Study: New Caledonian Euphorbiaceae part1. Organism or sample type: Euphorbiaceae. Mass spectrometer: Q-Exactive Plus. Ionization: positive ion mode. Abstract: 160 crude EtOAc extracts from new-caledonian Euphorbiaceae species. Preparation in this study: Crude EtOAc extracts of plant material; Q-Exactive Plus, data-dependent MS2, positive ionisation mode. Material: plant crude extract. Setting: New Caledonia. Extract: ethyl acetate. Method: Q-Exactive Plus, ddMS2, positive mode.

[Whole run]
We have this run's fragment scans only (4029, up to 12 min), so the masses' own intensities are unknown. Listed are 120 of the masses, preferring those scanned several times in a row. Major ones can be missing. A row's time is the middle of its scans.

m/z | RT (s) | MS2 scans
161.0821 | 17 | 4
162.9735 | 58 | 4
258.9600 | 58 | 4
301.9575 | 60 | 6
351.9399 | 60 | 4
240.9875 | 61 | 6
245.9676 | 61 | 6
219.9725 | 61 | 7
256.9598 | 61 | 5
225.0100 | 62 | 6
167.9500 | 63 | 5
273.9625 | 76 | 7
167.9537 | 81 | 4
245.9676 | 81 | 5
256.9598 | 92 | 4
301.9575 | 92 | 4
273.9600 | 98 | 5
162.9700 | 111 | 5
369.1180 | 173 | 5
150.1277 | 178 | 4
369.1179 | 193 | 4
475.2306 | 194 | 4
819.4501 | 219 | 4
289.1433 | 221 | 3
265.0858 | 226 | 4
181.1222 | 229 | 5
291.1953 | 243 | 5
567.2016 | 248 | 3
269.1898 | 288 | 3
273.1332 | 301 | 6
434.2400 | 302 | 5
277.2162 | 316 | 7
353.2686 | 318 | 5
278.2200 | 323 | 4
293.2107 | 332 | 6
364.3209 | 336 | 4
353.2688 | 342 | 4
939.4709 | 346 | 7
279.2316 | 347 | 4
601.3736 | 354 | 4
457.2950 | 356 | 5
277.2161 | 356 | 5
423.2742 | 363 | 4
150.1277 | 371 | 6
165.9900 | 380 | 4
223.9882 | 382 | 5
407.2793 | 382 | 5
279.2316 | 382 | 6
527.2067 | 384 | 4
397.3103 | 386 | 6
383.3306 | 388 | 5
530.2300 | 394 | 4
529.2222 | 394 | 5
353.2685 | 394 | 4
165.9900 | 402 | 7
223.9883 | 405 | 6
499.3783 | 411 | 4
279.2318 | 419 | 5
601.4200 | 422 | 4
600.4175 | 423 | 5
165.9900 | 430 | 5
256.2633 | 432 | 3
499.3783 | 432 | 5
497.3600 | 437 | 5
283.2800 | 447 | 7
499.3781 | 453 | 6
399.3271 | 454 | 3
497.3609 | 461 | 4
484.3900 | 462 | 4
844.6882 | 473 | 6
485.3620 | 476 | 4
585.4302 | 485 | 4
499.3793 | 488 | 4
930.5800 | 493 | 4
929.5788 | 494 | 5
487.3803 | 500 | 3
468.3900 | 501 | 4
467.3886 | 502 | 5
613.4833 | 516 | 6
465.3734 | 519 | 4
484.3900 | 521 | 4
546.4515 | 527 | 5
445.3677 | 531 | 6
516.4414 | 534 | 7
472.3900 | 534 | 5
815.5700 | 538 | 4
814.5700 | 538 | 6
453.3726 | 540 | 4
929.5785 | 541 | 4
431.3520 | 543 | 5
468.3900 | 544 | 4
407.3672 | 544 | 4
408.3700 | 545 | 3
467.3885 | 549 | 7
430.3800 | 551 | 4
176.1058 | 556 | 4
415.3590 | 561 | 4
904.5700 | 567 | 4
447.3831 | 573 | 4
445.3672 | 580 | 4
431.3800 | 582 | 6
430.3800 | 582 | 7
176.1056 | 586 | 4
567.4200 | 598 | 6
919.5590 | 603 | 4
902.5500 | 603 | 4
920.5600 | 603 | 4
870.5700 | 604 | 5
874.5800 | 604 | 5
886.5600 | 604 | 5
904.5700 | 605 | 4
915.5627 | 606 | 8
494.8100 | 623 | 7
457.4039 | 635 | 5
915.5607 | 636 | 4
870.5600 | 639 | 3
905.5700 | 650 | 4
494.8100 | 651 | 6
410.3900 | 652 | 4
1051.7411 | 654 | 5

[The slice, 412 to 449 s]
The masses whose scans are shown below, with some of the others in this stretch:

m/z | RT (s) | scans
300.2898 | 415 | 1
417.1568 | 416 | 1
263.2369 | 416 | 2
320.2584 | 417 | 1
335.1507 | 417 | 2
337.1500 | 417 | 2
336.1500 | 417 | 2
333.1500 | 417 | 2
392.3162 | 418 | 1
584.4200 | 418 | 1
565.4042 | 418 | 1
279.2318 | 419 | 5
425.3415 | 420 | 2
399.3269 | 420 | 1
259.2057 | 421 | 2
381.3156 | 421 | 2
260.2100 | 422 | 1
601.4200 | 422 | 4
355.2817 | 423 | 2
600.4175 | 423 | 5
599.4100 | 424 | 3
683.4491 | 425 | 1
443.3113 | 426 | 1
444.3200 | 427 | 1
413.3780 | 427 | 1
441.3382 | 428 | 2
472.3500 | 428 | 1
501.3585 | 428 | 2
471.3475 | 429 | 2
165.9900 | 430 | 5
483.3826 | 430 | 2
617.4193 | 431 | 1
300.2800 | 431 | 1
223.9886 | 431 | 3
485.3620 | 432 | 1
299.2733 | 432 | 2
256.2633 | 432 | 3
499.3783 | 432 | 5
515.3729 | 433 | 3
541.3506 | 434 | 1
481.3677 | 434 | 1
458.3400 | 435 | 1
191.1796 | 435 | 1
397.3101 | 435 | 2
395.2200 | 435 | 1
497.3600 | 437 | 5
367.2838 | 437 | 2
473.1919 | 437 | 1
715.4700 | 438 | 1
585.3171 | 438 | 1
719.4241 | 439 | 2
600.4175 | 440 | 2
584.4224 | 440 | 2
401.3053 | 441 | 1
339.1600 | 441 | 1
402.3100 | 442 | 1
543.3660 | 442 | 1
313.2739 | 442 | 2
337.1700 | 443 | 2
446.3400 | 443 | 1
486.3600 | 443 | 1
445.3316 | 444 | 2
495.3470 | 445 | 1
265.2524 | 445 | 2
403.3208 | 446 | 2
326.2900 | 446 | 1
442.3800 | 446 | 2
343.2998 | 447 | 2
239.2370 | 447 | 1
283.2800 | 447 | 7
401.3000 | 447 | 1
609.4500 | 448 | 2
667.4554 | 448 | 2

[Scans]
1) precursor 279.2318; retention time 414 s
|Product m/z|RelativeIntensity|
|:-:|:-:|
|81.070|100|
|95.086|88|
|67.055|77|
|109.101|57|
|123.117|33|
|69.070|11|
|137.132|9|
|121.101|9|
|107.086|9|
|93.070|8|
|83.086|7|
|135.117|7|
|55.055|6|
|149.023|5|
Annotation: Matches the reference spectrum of FA 18:2;O: C18H32O3, ion [M+H-H2O]+. (fatty acid).
Peaks:
- 137.132 = C10H17+
- 123.117 = C9H15+
- 109.101 = C8H13+
- 107.086 = C8H11+
- 95.086 = C7H11+
- 93.070 = C7H9+
- 83.086 = C6H11+
- 81.070 = C6H9+
- 69.070 = C5H9+
- 67.055 = C5H7+
- 55.055 = C4H7+

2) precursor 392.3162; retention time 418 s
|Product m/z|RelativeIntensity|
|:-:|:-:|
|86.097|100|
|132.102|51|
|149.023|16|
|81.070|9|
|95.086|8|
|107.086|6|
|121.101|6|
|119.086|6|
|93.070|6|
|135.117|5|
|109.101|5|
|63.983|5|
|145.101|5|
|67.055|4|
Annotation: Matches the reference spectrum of FA 18:3 amide of leucine: C24H41NO3, ion [M+H]+. Double-bond position and branching are not determined. Belongs to N-acyl amide.
Peaks:
- 132.102 = C6H14NO2+
- 119.086 = C9H11+
- 109.101 = C8H13+
- 107.086 = C8H11+
- 95.086 = C7H11+
- 93.070 = C7H9+
- 86.097 = C5H12N+
- 81.070 = C6H9+
- 67.055 = C5H7+

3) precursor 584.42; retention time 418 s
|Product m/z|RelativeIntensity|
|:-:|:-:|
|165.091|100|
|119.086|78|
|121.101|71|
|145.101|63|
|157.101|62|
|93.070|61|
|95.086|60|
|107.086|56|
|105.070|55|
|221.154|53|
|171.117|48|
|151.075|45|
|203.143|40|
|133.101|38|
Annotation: Ion formula probably C40H55O3+. The selected precursor is its M+1 isotope peak.

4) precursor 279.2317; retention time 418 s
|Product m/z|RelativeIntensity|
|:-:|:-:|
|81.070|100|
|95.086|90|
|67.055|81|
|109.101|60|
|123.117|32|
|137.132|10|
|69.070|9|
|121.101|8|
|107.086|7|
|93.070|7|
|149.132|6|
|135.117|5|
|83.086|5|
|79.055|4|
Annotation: Lipid FA 18:2;O (C18H32O3, [M+H-H2O]+), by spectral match. (fatty acid).
Peaks:
- 149.132 = C11H17+
- 137.132 = C10H17+
- 123.117 = C9H15+
- 109.101 = C8H13+
- 107.086 = C8H11+
- 95.086 = C7H11+
- 93.070 = C7H9+
- 83.086 = C6H11+
- 81.070 = C6H9+
- 79.055 = C6H7+
- 69.070 = C5H9+
- 67.055 = C5H7+

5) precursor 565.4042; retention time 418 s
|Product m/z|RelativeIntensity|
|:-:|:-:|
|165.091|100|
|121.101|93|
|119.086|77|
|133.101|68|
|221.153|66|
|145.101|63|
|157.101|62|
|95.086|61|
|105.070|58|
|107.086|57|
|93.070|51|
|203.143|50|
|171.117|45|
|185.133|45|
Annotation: By mass alone: 171.117 C13H15+, 157.101 C12H13+, 119.086 C9H11+, 107.086 C8H11+, 105.070 C8H9+, 95.086 C7H11+, 93.070 C7H9+.

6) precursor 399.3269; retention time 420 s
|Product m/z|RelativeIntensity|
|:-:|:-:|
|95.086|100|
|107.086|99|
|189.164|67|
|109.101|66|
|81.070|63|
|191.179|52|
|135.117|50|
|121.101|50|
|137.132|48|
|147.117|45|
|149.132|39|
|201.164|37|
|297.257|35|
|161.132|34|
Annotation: By mass alone: 161.132 C12H17+, 149.132 C11H17+, 137.132 C10H17+, 109.101 C8H13+, 107.086 C8H11+, 95.086 C7H11+, 81.070 C6H9+.

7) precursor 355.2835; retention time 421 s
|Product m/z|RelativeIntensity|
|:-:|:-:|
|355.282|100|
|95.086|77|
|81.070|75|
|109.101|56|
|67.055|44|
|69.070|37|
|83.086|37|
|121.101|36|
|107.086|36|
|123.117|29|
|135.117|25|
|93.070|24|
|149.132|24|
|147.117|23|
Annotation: [M+H]+ of C21H38O4. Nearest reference: MG 18:2; the fit is partial. Class: monoacylglycerol.
Peaks:
- 355.282 = C21H39O4+ (precursor)
- 149.132 = C11H17+
- 123.117 = C9H15+
- 109.101 = C8H13+
- 107.086 = C8H11+
- 95.086 = C7H11+
- 93.070 = C7H9+
- 83.086 = C6H11+
- 81.070 = C6H9+

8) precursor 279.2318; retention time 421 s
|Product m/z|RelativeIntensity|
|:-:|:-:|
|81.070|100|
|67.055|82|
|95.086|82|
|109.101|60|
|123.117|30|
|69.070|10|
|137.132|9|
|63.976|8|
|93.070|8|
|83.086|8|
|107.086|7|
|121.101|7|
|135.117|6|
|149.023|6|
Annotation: FA 18:2;O, C18H32O3, [M+H-H2O]+ (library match). (fatty acid).
Peaks:
- 137.132 = C10H17+
- 123.117 = C9H15+
- 109.101 = C8H13+
- 107.086 = C8H11+
- 95.086 = C7H11+
- 93.070 = C7H9+
- 83.086 = C6H11+
- 81.070 = C6H9+
- 69.070 = C5H9+
- 67.055 = C5H7+

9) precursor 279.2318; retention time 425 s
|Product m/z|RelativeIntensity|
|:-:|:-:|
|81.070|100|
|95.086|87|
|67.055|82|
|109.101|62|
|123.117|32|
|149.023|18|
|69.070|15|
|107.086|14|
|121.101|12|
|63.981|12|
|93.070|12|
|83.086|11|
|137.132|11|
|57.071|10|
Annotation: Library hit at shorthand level: FA 18:2;O | C18H32O3 | [M+H-H2O]+. Belongs to fatty acid.
Peaks:
- 137.132 = C10H17+
- 123.117 = C9H15+
- 109.101 = C8H13+
- 107.086 = C8H11+
- 95.086 = C7H11+
- 93.070 = C7H9+
- 83.086 = C6H11+
- 81.070 = C6H9+
- 69.070 = C5H9+
- 67.055 = C5H7+
- 57.071 = C4H9+

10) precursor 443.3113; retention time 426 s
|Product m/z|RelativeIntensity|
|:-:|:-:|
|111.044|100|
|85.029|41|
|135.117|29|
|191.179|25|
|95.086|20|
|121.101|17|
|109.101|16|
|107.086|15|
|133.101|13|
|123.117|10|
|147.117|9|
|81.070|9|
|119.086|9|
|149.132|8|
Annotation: By mass alone: 149.132 C11H17+, 123.117 C9H15+, 119.086 C9H11+, 111.044 C6H7O2+, 109.101 C8H13+, 107.086 C8H11+, 95.086 C7H11+, 85.029 C4H5O2+, 81.070 C6H9+.

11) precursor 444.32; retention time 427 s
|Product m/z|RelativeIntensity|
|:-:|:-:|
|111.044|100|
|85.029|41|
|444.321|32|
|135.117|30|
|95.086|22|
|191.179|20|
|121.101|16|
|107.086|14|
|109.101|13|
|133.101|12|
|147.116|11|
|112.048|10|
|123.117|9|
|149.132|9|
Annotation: By mass alone: 149.132 C11H17+, 123.117 C9H15+, 111.044 C6H7O2+, 109.101 C8H13+, 107.086 C8H11+, 95.086 C7H11+, 85.029 C4H5O2+.

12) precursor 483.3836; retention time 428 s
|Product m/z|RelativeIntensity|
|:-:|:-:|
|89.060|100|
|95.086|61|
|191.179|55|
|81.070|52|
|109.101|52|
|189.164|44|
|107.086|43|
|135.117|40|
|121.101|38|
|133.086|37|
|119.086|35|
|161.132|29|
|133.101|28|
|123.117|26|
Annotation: Level 4: C32H50O3 | [M+H]+.
Peaks:
- 191.179 = C14H23+
- 189.164 = C14H21+
- 161.132 = C12H17+
- 123.117 = C9H15+
- 119.086 = C9H11+
- 109.101 = C8H13+
- 107.086 = C8H11+
- 95.086 = C7H11+
- 81.070 = C6H9+

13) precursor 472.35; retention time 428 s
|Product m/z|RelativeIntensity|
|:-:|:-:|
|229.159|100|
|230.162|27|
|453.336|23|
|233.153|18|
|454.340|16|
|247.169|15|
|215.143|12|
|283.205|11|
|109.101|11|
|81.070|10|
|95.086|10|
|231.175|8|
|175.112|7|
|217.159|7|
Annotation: The ion is C30H47O4+. The selected precursor is its M+1 isotope peak.

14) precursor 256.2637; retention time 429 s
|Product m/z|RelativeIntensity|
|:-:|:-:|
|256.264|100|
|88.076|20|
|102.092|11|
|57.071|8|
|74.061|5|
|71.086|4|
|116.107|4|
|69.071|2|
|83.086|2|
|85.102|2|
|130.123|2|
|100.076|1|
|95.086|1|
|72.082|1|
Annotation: [M+H]+ of Palmitamide (C16H33NO); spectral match. CCCCCCCCCCCCCCCC(N)=O Branching and double-bond position are not determined by this spectrum. Class: Fatty Acyls.
Peaks:
- 256.264 = C16H34NO+ (precursor)
- 130.123 = C7H16NO+
- 116.107 = C6H14NO+
- 102.092 = C5H12NO+
- 100.076 = C5H10NO+
- 95.086 = C7H11+
- 88.076 = C4H10NO+
- 85.102 = C6H13+
- 83.086 = C6H11+
- 74.061 = C3H8NO+
- 71.086 = C5H11+
- 69.071 = C5H9+
- 57.071 = C4H9+

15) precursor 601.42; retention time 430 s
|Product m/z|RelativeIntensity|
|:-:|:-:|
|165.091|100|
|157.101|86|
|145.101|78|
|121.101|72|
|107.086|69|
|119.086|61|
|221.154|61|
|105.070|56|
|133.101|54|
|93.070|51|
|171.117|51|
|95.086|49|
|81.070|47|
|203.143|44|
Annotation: By mass alone: 171.117 C13H15+, 157.101 C12H13+, 119.086 C9H11+, 107.086 C8H11+, 105.070 C8H9+, 95.086 C7H11+, 93.070 C7H9+, 81.070 C6H9+.

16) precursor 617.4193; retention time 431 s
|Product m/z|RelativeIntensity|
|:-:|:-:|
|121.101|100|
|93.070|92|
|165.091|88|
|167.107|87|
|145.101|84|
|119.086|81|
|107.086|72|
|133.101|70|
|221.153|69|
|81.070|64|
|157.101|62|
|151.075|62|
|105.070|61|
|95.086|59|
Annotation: By mass alone: 157.101 C12H13+, 119.086 C9H11+, 107.086 C8H11+, 105.070 C8H9+, 95.086 C7H11+, 93.070 C7H9+, 81.070 C6H9+.

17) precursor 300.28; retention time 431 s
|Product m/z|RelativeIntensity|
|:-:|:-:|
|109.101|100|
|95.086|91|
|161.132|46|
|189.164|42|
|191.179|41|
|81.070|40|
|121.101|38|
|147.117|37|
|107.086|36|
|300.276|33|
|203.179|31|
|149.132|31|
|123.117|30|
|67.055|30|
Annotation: By mass alone: 95.086 C7H11+, 81.070 C6H9+, 67.055 C5H7+.

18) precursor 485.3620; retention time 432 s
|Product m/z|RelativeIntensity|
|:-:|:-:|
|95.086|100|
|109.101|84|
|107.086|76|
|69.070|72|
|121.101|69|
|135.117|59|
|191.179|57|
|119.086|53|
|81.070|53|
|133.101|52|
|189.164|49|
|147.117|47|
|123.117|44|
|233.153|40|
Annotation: [M+H]+ of C31H48O4. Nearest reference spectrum Methyl glycyrrhetinate, COC(=O)C1(C)CCC2(C)CCC3(C)C(=CC(=O)C4C5(C)CCC(O)C(C)(C)C5CCC43C)C2C1; the fit is partial, so an isomer is as likely. Alternative with the same formula: COC(=O)C1(C)CCC2(C)CCC3(C)C(=C2C1)CC(=O)C1C2(C)CCC(O)C(C)(C)C2CCC13C. Compound class: Prenol lipids.
Peaks:
- 189.164 = C14H21+
- 123.117 = C9H15+
- 119.086 = C9H11+
- 109.101 = C8H13+
- 107.086 = C8H11+
- 95.086 = C7H11+
- 81.070 = C6H9+
- 69.070 = C5H9+

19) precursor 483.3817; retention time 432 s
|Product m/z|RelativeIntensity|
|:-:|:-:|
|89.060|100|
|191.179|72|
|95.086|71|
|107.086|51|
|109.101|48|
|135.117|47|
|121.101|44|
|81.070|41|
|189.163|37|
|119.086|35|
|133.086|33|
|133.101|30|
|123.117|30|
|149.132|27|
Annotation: C32H51O3+ fits the precursor's mass; [M+H]+ of C32H50O3. Structure not assigned.
Peaks:
- 191.179 = C14H23+
- 189.163 = C14H21+
- 149.132 = C11H17+
- 123.117 = C9H15+
- 119.086 = C9H11+
- 109.101 = C8H13+
- 107.086 = C8H11+
- 95.086 = C7H11+
- 81.070 = C6H9+

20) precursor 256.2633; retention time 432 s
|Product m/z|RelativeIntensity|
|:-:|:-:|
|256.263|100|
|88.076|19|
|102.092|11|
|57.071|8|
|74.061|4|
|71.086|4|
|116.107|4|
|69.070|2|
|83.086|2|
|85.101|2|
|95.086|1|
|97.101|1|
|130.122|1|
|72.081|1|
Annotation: Putatively Palmitamide (C16H33NO, [M+H]+): CCCCCCCCCCCCCCCC(N)=O Chain, branch and double-bond positions are not determined. Class: Lipids and lipid-like molecules > Fatty Acyls.
Peaks:
- 256.263 = C16H34NO+ (precursor)
- 130.122 = C7H16NO+
- 116.107 = C6H14NO+
- 102.092 = C5H12NO+
- 97.101 = C7H13+
- 95.086 = C7H11+
- 88.076 = C4H10NO+
- 85.101 = C6H13+
- 83.086 = C6H11+
- 74.061 = C3H8NO+
- 71.086 = C5H11+
- 69.070 = C5H9+
- 57.071 = C4H9+

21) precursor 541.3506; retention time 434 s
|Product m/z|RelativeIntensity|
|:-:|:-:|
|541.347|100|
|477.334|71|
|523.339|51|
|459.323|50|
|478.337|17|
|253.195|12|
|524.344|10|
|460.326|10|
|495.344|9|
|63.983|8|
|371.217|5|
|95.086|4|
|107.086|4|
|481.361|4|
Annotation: By mass alone: 107.086 C8H11+, 95.086 C7H11+.

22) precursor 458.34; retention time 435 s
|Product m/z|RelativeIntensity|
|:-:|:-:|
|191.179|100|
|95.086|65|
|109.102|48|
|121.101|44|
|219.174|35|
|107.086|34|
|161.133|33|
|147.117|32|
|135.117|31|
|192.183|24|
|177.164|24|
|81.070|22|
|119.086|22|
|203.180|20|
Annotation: By mass alone: 161.133 C12H17+, 119.086 C9H11+, 109.102 C8H13+, 107.086 C8H11+, 95.086 C7H11+, 81.070 C6H9+.

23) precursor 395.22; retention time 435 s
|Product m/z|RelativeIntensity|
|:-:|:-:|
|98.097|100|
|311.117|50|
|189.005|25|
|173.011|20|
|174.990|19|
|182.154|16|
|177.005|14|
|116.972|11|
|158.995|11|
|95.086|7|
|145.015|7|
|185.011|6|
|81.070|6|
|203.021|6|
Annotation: By mass alone: 98.097 C6H12N+, 95.086 C7H11+, 81.070 C6H9+.

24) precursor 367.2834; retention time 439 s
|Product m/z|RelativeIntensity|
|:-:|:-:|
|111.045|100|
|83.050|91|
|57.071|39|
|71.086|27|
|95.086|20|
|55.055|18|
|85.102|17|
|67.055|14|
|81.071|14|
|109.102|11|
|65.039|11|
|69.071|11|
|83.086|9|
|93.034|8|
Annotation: By mass alone: 111.045 C6H7O2+, 109.102 C8H13+, 95.086 C7H11+, 93.034 C6H5O+, 85.102 C6H13+, 83.086 C6H11+, 83.050 C5H7O+, 81.071 C6H9+, 71.086 C5H11+.

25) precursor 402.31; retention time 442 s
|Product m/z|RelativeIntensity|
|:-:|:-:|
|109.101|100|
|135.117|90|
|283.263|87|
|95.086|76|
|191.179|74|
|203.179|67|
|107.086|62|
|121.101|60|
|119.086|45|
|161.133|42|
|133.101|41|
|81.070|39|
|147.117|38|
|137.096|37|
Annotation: By mass alone: 161.133 C12H17+, 137.096 C9H13O+, 119.086 C9H11+, 109.101 C8H13+, 107.086 C8H11+, 95.086 C7H11+, 81.070 C6H9+.

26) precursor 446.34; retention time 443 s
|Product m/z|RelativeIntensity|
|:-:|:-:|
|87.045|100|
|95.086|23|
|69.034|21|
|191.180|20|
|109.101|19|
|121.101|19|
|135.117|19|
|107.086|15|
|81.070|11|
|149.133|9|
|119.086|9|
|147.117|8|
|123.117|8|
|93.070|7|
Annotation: By mass alone: 149.133 C11H17+, 123.117 C9H15+, 119.086 C9H11+, 109.101 C8H13+, 107.086 C8H11+, 95.086 C7H11+, 93.070 C7H9+, 87.045 C4H7O2+, 81.070 C6H9+, 69.034 C4H5O+.

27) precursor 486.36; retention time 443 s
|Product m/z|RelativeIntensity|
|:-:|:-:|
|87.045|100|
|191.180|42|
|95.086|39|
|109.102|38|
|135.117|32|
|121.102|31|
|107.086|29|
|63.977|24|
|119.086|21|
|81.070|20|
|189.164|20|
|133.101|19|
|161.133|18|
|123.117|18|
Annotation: By mass alone: 161.133 C12H17+, 123.117 C9H15+, 119.086 C9H11+, 109.102 C8H13+, 107.086 C8H11+, 95.086 C7H11+, 87.045 C4H7O2+, 81.070 C6H9+.

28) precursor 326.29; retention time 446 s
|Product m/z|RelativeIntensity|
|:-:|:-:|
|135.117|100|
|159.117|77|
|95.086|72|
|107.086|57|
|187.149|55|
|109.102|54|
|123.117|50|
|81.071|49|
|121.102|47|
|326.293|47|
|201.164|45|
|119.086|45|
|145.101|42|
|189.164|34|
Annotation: By mass alone: 123.117 C9H15+, 119.086 C9H11+, 109.102 C8H13+, 107.086 C8H11+, 95.086 C7H11+, 81.071 C6H9+.

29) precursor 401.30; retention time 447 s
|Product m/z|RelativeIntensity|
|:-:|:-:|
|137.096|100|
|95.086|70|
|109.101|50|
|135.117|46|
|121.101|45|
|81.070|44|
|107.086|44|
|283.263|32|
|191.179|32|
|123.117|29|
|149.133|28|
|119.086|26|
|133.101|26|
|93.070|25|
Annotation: By mass alone: 149.133 C11H17+, 137.096 C9H13O+, 123.117 C9H15+, 119.086 C9H11+, 109.101 C8H13+, 107.086 C8H11+, 95.086 C7H11+, 93.070 C7H9+, 81.070 C6H9+.

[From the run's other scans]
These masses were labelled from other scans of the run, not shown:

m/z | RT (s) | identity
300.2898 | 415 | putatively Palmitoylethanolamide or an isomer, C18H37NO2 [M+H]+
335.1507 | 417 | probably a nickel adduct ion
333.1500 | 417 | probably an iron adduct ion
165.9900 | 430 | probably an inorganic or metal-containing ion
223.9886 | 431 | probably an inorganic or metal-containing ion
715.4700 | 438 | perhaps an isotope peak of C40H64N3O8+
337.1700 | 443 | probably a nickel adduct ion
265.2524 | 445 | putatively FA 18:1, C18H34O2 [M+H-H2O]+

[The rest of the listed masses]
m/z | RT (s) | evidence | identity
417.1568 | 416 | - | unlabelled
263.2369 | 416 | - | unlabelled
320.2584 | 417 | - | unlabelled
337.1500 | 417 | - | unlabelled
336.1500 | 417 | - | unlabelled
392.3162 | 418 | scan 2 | putatively FA 18:3 amide of leucine, C24H41NO3 [M+H]+
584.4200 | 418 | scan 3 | perhaps an isotope peak of C40H55O3+
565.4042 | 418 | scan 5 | unlabelled
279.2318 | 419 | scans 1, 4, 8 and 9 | putatively FA 18:2;O, C18H32O3 [M+H-H2O]+
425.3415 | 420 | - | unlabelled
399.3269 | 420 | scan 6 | unlabelled
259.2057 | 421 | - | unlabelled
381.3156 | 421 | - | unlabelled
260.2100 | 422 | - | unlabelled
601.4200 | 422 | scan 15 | unlabelled
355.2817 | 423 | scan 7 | tentatively MG 18:2 or an isomer, C21H38O4 [M+H]+
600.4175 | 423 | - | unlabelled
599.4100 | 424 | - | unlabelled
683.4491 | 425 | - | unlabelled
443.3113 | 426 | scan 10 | unlabelled
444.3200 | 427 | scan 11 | unlabelled
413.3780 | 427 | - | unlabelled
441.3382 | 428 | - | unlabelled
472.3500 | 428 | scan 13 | perhaps an isotope peak of C30H47O4+
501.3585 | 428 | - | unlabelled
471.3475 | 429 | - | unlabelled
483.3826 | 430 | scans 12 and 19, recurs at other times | probably C32H50O3 [M+H]+ (perhaps background, or a peak's tail)
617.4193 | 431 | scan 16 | unlabelled
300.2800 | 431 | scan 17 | unlabelled
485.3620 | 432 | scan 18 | tentatively Methyl glycyrrhetinate or an isomer, C31H48O4 [M+H]+
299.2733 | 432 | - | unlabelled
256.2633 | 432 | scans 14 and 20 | putatively Palmitamide or an isomer, C16H33NO [M+H]+, usually a lab contaminant
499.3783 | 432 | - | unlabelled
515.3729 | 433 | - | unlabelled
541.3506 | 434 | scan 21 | unlabelled
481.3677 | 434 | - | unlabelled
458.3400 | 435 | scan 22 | unlabelled
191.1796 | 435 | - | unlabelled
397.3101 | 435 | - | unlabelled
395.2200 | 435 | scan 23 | unlabelled
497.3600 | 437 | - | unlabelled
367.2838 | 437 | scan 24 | unlabelled
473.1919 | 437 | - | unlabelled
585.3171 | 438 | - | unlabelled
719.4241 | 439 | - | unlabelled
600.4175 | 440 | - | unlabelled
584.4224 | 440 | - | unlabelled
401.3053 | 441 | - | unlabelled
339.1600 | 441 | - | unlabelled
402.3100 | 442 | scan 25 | unlabelled
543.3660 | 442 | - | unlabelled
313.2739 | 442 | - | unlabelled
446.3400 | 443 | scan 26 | unlabelled
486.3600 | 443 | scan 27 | unlabelled
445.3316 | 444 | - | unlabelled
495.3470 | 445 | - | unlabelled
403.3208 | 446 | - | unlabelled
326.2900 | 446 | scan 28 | unlabelled
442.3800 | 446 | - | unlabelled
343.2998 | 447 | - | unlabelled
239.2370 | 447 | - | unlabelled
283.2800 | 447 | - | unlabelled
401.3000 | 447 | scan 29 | unlabelled
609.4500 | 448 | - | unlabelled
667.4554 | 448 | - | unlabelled